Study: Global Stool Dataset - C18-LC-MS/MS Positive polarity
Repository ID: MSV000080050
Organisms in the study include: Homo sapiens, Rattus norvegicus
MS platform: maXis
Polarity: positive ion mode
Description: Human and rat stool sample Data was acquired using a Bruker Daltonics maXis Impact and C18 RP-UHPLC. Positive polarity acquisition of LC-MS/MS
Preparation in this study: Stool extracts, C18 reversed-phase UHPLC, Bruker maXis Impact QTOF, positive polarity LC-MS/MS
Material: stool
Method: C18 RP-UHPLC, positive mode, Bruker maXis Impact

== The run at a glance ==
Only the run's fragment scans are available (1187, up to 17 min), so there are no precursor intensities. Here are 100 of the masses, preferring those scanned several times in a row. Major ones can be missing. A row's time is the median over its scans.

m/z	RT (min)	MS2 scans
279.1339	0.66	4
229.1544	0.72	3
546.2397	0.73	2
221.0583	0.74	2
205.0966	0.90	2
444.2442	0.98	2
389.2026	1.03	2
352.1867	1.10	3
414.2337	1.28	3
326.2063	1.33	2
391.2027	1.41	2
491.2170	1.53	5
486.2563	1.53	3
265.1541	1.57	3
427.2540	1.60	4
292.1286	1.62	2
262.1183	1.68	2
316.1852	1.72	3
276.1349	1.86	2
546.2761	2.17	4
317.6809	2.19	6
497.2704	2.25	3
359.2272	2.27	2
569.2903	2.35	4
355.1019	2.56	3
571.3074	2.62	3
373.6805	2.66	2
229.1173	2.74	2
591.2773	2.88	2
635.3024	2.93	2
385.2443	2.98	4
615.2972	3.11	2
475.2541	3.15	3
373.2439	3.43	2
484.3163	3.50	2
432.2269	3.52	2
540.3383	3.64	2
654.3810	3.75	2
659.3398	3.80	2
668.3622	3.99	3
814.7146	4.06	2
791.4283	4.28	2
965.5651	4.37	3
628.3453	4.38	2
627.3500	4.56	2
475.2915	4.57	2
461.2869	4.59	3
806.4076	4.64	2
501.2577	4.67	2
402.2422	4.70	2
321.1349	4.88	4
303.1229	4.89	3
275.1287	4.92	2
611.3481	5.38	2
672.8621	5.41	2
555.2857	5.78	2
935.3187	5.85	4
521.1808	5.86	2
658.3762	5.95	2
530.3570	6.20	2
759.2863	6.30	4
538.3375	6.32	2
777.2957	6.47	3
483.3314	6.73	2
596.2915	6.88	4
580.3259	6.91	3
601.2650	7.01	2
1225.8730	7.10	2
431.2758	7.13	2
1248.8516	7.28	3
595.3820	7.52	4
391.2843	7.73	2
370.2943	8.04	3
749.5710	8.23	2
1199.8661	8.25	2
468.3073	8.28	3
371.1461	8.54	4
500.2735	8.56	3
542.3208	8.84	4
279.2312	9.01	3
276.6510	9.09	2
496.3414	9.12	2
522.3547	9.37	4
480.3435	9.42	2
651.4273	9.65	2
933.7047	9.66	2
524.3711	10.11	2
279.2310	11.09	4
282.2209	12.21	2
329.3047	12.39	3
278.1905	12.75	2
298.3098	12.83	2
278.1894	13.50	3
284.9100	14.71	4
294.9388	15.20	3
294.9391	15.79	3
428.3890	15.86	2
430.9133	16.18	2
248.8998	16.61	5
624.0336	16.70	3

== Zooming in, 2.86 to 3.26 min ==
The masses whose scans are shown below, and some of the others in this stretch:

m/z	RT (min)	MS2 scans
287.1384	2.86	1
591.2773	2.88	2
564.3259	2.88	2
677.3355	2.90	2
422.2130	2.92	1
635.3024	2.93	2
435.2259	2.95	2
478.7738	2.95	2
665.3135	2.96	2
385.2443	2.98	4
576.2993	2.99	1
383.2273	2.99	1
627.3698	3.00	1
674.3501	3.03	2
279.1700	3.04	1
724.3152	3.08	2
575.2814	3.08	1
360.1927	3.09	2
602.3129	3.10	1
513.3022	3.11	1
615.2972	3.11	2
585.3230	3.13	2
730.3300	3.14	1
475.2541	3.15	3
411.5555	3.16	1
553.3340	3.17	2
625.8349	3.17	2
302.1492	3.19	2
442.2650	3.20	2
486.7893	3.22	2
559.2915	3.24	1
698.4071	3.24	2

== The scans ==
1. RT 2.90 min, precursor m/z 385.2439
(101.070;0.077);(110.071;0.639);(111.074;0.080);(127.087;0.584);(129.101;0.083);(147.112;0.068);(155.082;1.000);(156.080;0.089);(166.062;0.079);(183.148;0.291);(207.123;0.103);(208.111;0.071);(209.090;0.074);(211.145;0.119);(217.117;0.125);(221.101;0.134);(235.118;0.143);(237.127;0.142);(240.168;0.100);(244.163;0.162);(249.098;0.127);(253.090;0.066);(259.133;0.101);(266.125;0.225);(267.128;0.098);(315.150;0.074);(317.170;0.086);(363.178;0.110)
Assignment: Ion formula probably C18H33N4O5+.
Peaks:
- 101.070: C4H9N2O+
- 110.071: C5H8N3+
- 127.087: C6H11N2O+
- 129.101: C6H13N2O+
- 147.112: C6H15N2O2+
- 155.082: C7H11N2O2+
- 156.080: C11H10N+
- 183.148: C10H19N2O+
- 208.111: C15H14N+
- 209.090: C10H13N2O3+
- 211.145: C11H19N2O2+
- 217.117: C9H17N2O4+
- 259.133: C16H19O3+
- 266.125: C13H18N2O4+•

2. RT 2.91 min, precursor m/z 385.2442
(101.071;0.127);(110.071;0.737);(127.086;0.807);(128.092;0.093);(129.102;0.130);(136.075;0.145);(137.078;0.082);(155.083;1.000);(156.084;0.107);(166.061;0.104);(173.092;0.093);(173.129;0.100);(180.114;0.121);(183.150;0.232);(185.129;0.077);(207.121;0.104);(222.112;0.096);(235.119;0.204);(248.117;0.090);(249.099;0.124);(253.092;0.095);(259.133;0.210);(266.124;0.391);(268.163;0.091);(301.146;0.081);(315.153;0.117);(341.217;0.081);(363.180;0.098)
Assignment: C18H33N4O5+; most likely C18H32N4O5 as [M+H]+. No structure assigned. Class: Polypeptides.
Peaks:
- 101.071: C4H9N2O+
- 110.071: C5H8N3+
- 127.086: C6H11N2O+
- 129.102: C6H13N2O+
- 136.075: C8H10NO+
- 166.061: C7H8N3O2+
- 173.092: C7H13N2O3+
- 173.129: C8H17N2O2+
- 180.114: C11H16O2+•
- 185.129: C9H17N2O2+
- 207.121: C9H19O5+
- 222.112: C12H16NO3+
- 235.119: C13H17NO3+•
- 259.133: C16H19O3+
- 266.124: C13H18N2O4+•
- 268.163: C13H22N3O3+
- 341.217: C16H29N4O4+ (loss of C2H4O)

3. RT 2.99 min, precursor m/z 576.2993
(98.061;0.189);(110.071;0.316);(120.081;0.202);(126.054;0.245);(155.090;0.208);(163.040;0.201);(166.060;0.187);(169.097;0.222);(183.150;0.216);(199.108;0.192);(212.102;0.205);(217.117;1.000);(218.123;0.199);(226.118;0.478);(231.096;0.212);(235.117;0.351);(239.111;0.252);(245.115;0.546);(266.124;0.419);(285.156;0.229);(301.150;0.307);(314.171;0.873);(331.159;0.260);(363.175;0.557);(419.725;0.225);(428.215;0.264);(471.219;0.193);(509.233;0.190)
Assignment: By mass alone: 120.081 C8H10N+, 98.061 C5H8NO+. No formula scored well. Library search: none.

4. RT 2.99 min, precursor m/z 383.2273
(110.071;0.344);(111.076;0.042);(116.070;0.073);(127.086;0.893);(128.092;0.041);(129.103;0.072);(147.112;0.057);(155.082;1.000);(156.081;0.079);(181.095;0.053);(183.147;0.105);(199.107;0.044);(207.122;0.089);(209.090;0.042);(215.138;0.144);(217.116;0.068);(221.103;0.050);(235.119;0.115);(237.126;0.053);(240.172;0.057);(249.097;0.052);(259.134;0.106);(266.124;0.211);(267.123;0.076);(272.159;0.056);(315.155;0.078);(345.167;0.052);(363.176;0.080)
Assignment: Ion formula probably C18H31N4O5+.
Peaks:
- 110.071: C5H8N3+
- 116.070: C5H10NO2+
- 127.086: C6H11N2O+
- 129.103: C6H13N2O+
- 147.112: C6H15N2O2+
- 155.082: C7H11N2O2+
- 156.081: C11H10N+
- 199.107: C9H15N2O3+
- 215.138: C10H19N2O3+
- 221.103: C10H13N4O2+
- 235.119: C11H15N4O2+
- 259.134: C16H19O3+
- 266.124: C13H18N2O4+•
- 272.159: C12H22N3O4+
Candidates for C18H30N4O5 [M+H]+, with the chance of each:
- CCC(C)C(NC(=O)C1CCCN1C(=O)CN)C(=O)N1CCCC1C(=O)O: 0.23
- CC(C)CC(NC(=O)C1CCCN1C(=O)CN)C(=O)N1CCCC1C(=O)O (in silico): 0.04
- other: 0.73

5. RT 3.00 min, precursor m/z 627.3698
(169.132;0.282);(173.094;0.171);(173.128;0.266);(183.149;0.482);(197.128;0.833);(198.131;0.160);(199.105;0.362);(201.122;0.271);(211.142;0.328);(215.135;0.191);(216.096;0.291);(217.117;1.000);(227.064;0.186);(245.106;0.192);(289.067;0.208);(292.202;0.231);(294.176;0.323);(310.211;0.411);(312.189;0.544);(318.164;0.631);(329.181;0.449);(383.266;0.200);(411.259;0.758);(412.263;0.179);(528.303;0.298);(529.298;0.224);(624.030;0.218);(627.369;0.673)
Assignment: [M+H]+ of C29H50N6O9; a weak lead is CCC(C)C(NC(=O)C1CCCN1C(=O)C(N)C(C)C)C(=O)NC(C(=O)N1CCCC1C(=O)NC(C(=O)O)C(C)O)C(C)O or something close to it. Class: Polypeptides. A better scan would help confirm this.
Peaks:
- 169.132: C9H17N2O+
- 173.094: C10H11N3+•
- 173.128: C8H17N2O2+
- 183.149: C10H19N2O+
- 197.128: C10H17N2O2+
- 199.105: C7H13N5O2+•
- 217.117: C9H17N2O4+
- 245.106: C17H13N2+
- 292.202: C16H26N3O2+
- 294.176: C10H24N5O5+
- 310.211: C16H28N3O3+
- 318.164: C13H24N3O6+
- 528.303: C24H42N5O8+ (loss of C5H9NO)
- 627.369: C29H51N6O9+ (precursor)
Candidates for C29H50N6O9 [M+H]+, with the chance of each:
- CCC(C)C(NC(=O)C1CCCN1C(=O)C(N)C(C)C)C(=O)NC(C(=O)N1CCCC1C(=O)NC(C(=O)O)C(C)O)C(C)O: 0.31
- CC(C)CC(NC(=O)C1CCCN1C(=O)C(N)C(C)C)C(=O)NC(C(=O)N1CCCC1C(=O)NC(C(=O)O)C(C)O)C(C)O (in silico): 0.03
- other: 0.66

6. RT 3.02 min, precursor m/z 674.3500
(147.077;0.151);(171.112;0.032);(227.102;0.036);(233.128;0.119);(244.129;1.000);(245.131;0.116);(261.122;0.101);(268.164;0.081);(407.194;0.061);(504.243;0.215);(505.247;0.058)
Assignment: [M+H]+ of C32H47N7O9; a weak lead is CC(N)C(=O)NC(C(=O)N1CCCC1C(=O)NC(Cc1ccc(O)cc1)C(=O)N1CCCC1C(=O)NC(CCC(N)=O)C(=O)O)C(C)C or something close to it.
Peaks:
- 147.077: C5H11N2O3+
- 233.128: C13H17N2O2+
- 261.122: C14H17N2O3+
- 268.164: C13H22N3O3+
Candidates for C32H47N7O9 [M+H]+, with the chance of each:
- CC(N)C(=O)NC(C(=O)N1CCCC1C(=O)NC(Cc1ccc(O)cc1)C(=O)N1CCCC1C(=O)NC(CCC(N)=O)C(=O)O)C(C)C: 0.35
- other: 0.65

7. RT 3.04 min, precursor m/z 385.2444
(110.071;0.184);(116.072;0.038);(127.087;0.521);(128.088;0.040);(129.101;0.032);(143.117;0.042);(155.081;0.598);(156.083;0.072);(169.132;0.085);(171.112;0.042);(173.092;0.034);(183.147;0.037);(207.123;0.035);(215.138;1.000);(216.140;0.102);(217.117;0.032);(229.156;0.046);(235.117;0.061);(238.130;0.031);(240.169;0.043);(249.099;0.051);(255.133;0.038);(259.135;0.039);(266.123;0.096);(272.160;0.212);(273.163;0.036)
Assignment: C18H33N4O5+; most likely C18H32N4O5 as [M+H]+. No structure assigned. Class: Polypeptides.
Peaks:
- 110.071: C5H8N3+
- 127.087: C6H11N2O+
- 143.117: C7H15N2O+
- 155.081: C7H11N2O2+
- 169.132: C9H17N2O+
- 171.112: C8H15N2O2+
- 215.138: C10H19N2O3+
- 240.169: C12H22N3O2+
- 272.160: C12H22N3O4+

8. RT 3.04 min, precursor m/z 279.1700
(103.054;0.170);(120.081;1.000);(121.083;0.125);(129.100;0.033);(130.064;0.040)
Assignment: [M+H]+ of C15H22N2O3; a weak lead is 2-[[(2S)-2-amino-3-phenylpropanoyl]amino]hexanoic acid, CCCCC(NC(=O)C(N)Cc1ccccc1)C(=O)O or something close to it.
Peaks:
- 103.054: C8H7+
- 120.081: C8H10N+

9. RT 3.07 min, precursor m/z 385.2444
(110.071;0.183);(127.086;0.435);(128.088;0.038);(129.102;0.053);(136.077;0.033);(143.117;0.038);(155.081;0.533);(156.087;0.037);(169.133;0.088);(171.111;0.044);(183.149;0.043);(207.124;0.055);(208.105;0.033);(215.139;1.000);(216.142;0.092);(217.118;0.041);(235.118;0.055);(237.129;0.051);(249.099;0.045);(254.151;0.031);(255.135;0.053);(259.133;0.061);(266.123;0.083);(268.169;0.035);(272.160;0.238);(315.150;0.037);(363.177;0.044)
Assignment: C18H33N4O5+; most likely C18H32N4O5 as [M+H]+. No structure assigned. Class: Polypeptides.
Peaks:
- 110.071: C5H8N3+
- 127.086: C6H11N2O+
- 129.102: C6H13N2O+
- 155.081: C7H11N2O2+
- 169.133: C9H17N2O+
- 171.111: C8H15N2O2+
- 183.149: C10H19N2O+
- 207.124: C10H15N4O+
- 215.139: C10H19N2O3+
- 217.118: C9H17N2O4+
- 255.135: C12H19N2O4+
- 259.133: C16H19O3+
- 272.160: C12H22N3O4+

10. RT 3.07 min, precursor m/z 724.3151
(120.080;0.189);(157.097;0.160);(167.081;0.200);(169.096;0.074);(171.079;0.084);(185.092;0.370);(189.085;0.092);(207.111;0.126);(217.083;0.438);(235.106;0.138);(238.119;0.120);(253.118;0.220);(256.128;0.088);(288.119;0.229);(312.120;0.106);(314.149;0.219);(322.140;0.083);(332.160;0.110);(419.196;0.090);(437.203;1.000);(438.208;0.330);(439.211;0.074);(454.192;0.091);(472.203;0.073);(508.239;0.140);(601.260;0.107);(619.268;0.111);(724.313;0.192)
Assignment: C31H46N7O13+; most likely C31H45N7O13 as [M+H]+. No structure assigned.
Peaks:
- 120.080: C8H10N+
- 157.097: C7H13N2O2+
- 167.081: C8H11N2O2+
- 169.096: C8H13N2O2+
- 185.092: C8H13N2O3+
- 207.111: C11H15N2O2+
- 238.119: C11H16N3O3+
- 256.128: C11H18N3O4+
- 314.149: C17H20N3O3+
- 619.268: C28H39N6O10+
- 724.313: C31H46N7O13+ (precursor)

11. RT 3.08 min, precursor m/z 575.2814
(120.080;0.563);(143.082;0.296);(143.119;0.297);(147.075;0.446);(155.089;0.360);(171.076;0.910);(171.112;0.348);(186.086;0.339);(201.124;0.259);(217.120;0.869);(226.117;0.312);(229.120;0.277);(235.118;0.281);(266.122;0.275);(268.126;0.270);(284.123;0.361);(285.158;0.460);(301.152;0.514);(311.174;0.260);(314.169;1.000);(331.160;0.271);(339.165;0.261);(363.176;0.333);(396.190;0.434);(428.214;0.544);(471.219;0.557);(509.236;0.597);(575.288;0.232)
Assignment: Ion formula probably C27H39N6O8+. The call may need more than this one scan.
Peaks:
- 120.080: C8H10N+
- 143.082: C6H11N2O2+
- 147.075: C5H11N2O3+
- 171.076: C7H11N2O3+
- 171.112: C8H15N2O2+
- 186.086: C7H12N3O3+
- 201.124: C9H17N2O3+
- 217.120: C10H13N6+
- 229.120: C11H13N6+
- 284.123: C12H18N3O5+
- 285.158: C17H21N2O2+
- 311.174: C19H23N2O2+
- 314.169: C14H24N3O5+
- 331.160: C13H23N4O6+
- 339.165: C15H23N4O5+
- 396.190: C22H26N3O4+
- 428.214: C18H30N5O7+
- 471.219: C19H31N6O8+
- 575.288: C27H39N6O8+ (precursor)
Candidates for C27H38N6O8 [M+H]+, with the chance of each:
- NC(=O)CCC(NC(=O)C1CCCN1C(=O)C1CCCN1C(=O)C(N)Cc1ccccc1)C(=O)NC(CO)C(=O)O: 0.14
- other: 0.86

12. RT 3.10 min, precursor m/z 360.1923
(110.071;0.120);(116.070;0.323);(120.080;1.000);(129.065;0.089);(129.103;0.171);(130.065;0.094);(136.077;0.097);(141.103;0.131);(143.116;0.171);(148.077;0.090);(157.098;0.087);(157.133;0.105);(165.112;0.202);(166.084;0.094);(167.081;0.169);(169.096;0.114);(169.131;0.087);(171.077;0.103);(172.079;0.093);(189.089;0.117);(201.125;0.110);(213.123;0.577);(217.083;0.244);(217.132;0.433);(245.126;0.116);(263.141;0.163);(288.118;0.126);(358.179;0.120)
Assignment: C19H26N3O4+; most likely C19H25N3O4 as [M+H]+. No structure assigned. A better scan would help confirm this.
Peaks:
- 110.071: C5H8N3+
- 116.070: C5H10NO2+
- 120.080: C8H10N+
- 129.065: C5H9N2O2+
- 129.103: C6H13N2O+
- 130.065: C9H8N+
- 141.103: C7H13N2O+
- 157.098: C7H13N2O2+
- 157.133: C8H17N2O+
- 165.112: C7H17O4+
- 167.081: C8H11N2O2+
- 169.096: C8H13N2O2+
- 171.077: C7H11N2O3+
- 189.089: C10H11N3O+•
- 201.125: C12H15N3+•
- 213.123: C10H17N2O3+
- 217.132: C13H17N2O+
- 245.126: C14H17N2O2+
- 263.141: C17H17N3+•
Candidates for C19H25N3O4 [M+H]+, with the chance of each:
- Pro-Phe-Pro, O=C(NC(Cc1ccccc1)C(=O)N1CCCC1C(=O)O)C1CCCN1: 0.41
- Phe-Pro-Pro, NC(Cc1ccccc1)C(=O)N1CCCC1C(=O)N1CCCC1C(=O)O: 0.06
- other: 0.53

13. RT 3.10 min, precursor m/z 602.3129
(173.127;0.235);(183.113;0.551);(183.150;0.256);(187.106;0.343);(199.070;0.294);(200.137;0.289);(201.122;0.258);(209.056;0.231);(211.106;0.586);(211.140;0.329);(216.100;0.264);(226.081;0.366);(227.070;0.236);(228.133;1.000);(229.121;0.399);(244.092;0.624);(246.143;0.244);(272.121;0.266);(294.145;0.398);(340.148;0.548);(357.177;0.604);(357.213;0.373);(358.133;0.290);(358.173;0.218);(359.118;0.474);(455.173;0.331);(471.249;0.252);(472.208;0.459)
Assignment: C25H44N7O10+; most likely C25H43N7O10 as [M+H]+. No structure assigned. Class: Carboxylic acids and derivatives.
Peaks:
- 183.113: C9H15N2O2+
- 183.150: C10H19N2O+
- 187.106: C8H15N2O3+
- 199.070: C8H11N2O4+
- 201.122: C9H17N2O3+
- 211.140: C6H19N4O4+
- 226.081: C9H12N3O4+
- 227.070: C14H11O3+
- 228.133: C10H18N3O3+
- 229.121: C15H17O2+
- 340.148: C15H22N3O6+
- 358.133: C13H20N5O7+
- 359.118: C13H19N4O8+
- 455.173: C17H25N7O8+•

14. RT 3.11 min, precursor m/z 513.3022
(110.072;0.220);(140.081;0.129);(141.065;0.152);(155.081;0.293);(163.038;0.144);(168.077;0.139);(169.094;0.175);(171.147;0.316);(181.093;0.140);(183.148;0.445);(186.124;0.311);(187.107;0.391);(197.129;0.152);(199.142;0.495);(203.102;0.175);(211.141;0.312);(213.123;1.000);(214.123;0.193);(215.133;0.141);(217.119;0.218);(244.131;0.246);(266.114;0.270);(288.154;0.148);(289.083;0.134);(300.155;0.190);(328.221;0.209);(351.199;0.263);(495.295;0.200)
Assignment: By mass alone: 140.081 C6H10N3O+. Tentative formulas, best first: C23H41N6O7+, score 0.15. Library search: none.

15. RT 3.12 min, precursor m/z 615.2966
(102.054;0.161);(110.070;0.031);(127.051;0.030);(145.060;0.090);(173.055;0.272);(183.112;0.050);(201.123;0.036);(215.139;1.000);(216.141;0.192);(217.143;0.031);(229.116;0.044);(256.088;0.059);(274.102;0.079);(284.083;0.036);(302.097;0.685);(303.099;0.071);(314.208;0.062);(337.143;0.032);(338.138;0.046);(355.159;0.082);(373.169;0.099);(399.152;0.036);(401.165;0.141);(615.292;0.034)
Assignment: By mass alone: 173.055 C6H9N2O4+, 145.060 C5H9N2O3+, 102.054 C4H8NO2+. No formula scored well. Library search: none.

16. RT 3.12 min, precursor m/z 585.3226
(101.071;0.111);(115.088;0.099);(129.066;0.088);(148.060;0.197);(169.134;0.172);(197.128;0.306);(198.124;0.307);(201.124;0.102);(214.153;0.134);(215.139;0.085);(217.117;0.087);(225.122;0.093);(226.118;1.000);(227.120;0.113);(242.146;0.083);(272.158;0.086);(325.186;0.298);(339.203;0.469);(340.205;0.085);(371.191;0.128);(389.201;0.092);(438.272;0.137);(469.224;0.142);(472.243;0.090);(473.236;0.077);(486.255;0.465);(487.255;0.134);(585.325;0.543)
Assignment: [M+H]+ of C26H44N6O9; a weak lead is CC(C)CC(NC(=O)C(CCC(N)=O)NC(=O)C1CCCN1C(=O)C(N)C(C)C)C(=O)NC(CCC(=O)O)C(=O)O or something close to it.
Peaks:
- 101.071: C4H9N2O+
- 129.066: C5H9N2O2+
- 148.060: C5H10NO4+
- 169.134: C9H17N2O+
- 197.128: C10H17N2O2+
- 198.124: C9H16N3O2+
- 201.124: C9H17N2O3+
- 215.139: C10H19N2O3+
- 217.117: C9H17N2O4+
- 225.122: C11H17N2O3+
- 226.118: C10H16N3O3+
- 242.146: C6H20N5O5+
- 371.191: C16H27N4O6+
- 389.201: C16H29N4O7+
- 438.272: C21H36N5O5+
- 472.243: C25H34N3O6+
- 486.255: C21H36N5O8+ (loss of C5H9NO)
- 585.325: C26H45N6O9+ (precursor)
Candidates for C26H44N6O9 [M+H]+, with the chance of each:
- CC(C)CC(NC(=O)C(CCC(N)=O)NC(=O)C1CCCN1C(=O)C(N)C(C)C)C(=O)NC(CCC(=O)O)C(=O)O: 0.21
- CCC(C)C(NC(=O)C(CCC(N)=O)NC(=O)C1CCCN1C(=O)C(N)C(C)C)C(=O)NC(CCC(=O)O)C(=O)O (in silico): 0.04
- other: 0.75

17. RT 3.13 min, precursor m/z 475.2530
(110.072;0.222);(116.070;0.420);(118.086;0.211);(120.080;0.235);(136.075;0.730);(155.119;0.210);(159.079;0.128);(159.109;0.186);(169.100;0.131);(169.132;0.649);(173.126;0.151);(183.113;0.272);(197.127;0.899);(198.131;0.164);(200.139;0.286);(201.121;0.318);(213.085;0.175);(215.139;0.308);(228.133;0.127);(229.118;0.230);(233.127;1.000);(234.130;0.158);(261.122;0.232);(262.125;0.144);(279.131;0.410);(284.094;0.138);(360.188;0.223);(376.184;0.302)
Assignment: C24H35N4O6+; most likely C24H34N4O6 as [M+H]+. No structure assigned. A better scan would help confirm this.
Peaks:
- 110.072: C5H8N3+
- 116.070: C5H10NO2+
- 118.086: C5H12NO2+
- 120.080: C8H10N+
- 136.075: C8H10NO+
- 159.079: C9H9N3+•
- 169.100: C13H13+
- 183.113: C9H15N2O2+
- 197.127: C10H17N2O2+
- 200.139: C9H18N3O2+
- 213.085: C9H13N2O4+
- 215.139: C10H19N2O3+
- 228.133: C10H18N3O3+
- 229.118: C10H17N2O4+
- 233.127: C13H17N2O2+
- 261.122: C14H17N2O3+
- 376.184: C19H26N3O5+ (loss of C5H9NO)
Candidates for C24H34N4O6 [M+H]+, with the chance of each:
- CC(C)C(N)C(=O)N1CCCC1C(=O)NC(Cc1ccc(O)cc1)C(=O)N1CCCC1C(=O)O (in silico): 0.16
- other: 0.84

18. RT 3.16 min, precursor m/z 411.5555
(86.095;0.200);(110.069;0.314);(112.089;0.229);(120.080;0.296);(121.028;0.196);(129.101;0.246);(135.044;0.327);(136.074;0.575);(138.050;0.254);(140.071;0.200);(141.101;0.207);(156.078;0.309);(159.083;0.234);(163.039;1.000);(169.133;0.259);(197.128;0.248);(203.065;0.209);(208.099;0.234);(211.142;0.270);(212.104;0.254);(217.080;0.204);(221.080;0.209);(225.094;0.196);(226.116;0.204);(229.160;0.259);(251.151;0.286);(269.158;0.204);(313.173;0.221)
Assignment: By mass alone: 140.071 C7H10NO2+, 120.080 C8H10N+. No formula scored well. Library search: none.

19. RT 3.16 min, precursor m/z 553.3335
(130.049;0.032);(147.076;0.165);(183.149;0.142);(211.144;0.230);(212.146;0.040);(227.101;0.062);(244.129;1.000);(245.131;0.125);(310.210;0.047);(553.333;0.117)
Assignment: [M+H]+ of C26H44N6O7; a weak lead is CC(C)CC(N)C(=O)N1CCCC1C(=O)NC(C(=O)N1CCCC1C(=O)NC(CCC(N)=O)C(=O)O)C(C)C or something close to it.
Peaks:
- 147.076: C5H11N2O3+
- 183.149: C10H19N2O+
- 211.144: C11H19N2O2+
- 227.101: C10H15N2O4+
- 244.129: C10H18N3O4+
- 553.333: C26H45N6O7+ (precursor)

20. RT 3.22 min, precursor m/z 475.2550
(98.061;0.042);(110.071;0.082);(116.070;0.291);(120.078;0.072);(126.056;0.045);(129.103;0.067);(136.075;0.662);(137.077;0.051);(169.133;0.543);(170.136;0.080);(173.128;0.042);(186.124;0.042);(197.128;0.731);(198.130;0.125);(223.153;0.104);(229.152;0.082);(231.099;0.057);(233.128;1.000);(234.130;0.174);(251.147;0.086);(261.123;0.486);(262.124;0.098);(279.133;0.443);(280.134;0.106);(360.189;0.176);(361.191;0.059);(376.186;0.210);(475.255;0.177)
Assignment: C24H35N4O6+; most likely C24H34N4O6 as [M+H]+. No structure assigned. Class: Polypeptides.
Peaks:
- 98.061: C5H8NO+
- 110.071: C5H8N3+
- 116.070: C5H10NO2+
- 129.103: C6H13N2O+
- 136.075: C8H10NO+
- 169.133: C9H17N2O+
- 173.128: C8H17N2O2+
- 186.124: C8H16N3O2+
- 197.128: C10H17N2O2+
- 223.153: C10H23O5+
- 233.128: C13H17N2O2+
- 261.123: C14H17N2O3+
- 279.133: C14H19N2O4+
- 360.189: C19H26N3O4+
- 376.186: C19H26N3O5+ (loss of C5H9NO)
- 475.255: C24H35N4O6+ (precursor)
Candidates for C24H34N4O6 [M+H]+, with the chance of each:
- CC(C)C(N)C(=O)N1CCCC1C(=O)NC(Cc1ccc(O)cc1)C(=O)N1CCCC1C(=O)O (in silico): 0.23
- other: 0.77

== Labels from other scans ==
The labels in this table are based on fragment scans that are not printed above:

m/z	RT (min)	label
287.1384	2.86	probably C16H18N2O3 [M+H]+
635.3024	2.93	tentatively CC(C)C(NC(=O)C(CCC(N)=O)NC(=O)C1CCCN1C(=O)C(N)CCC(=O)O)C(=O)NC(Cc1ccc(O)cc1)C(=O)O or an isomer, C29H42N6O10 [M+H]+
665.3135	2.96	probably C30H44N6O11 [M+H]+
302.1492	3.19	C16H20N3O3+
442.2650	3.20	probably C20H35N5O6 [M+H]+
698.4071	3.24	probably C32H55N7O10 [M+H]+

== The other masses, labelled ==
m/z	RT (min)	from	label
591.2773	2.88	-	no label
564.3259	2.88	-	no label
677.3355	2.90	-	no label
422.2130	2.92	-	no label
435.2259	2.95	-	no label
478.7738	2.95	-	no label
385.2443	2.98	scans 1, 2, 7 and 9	probably C18H32N4O5 [M+H]+
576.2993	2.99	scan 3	no label
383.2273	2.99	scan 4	tentatively C18H31N4O5+
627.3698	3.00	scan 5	tentatively CCC(C)C(NC(=O)C1CCCN1C(=O)C(N)C(C)C)C(=O)NC(C(=O)N1CCCC1C(=O)NC(C(=O)O)C(C)O)C(C)O or an isomer, C29H50N6O9 [M+H]+
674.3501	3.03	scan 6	tentatively CC(N)C(=O)NC(C(=O)N1CCCC1C(=O)NC(Cc1ccc(O)cc1)C(=O)N1CCCC1C(=O)NC(CCC(N)=O)C(=O)O)C(C)C or an isomer, C32H47N7O9 [M+H]+
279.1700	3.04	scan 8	tentatively 2-[[(2S)-2-amino-3-phenylpropanoyl]amino]hexanoic acid or an isomer, C15H22N2O3 [M+H]+
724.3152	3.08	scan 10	probably C31H45N7O13 [M+H]+
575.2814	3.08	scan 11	tentatively C27H39N6O8+
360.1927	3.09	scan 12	probably C19H25N3O4 [M+H]+
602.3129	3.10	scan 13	probably C25H43N7O10 [M+H]+
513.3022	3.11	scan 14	no label
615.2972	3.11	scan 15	no label
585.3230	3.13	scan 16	tentatively CC(C)CC(NC(=O)C(CCC(N)=O)NC(=O)C1CCCN1C(=O)C(N)C(C)C)C(=O)NC(CCC(=O)O)C(=O)O or an isomer, C26H44N6O9 [M+H]+
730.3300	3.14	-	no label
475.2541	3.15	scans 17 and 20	probably C24H34N4O6 [M+H]+
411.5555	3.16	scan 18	no label
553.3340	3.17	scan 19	tentatively CC(C)CC(N)C(=O)N1CCCC1C(=O)NC(C(=O)N1CCCC1C(=O)NC(CCC(N)=O)C(=O)O)C(C)C or an isomer, C26H44N6O7 [M+H]+
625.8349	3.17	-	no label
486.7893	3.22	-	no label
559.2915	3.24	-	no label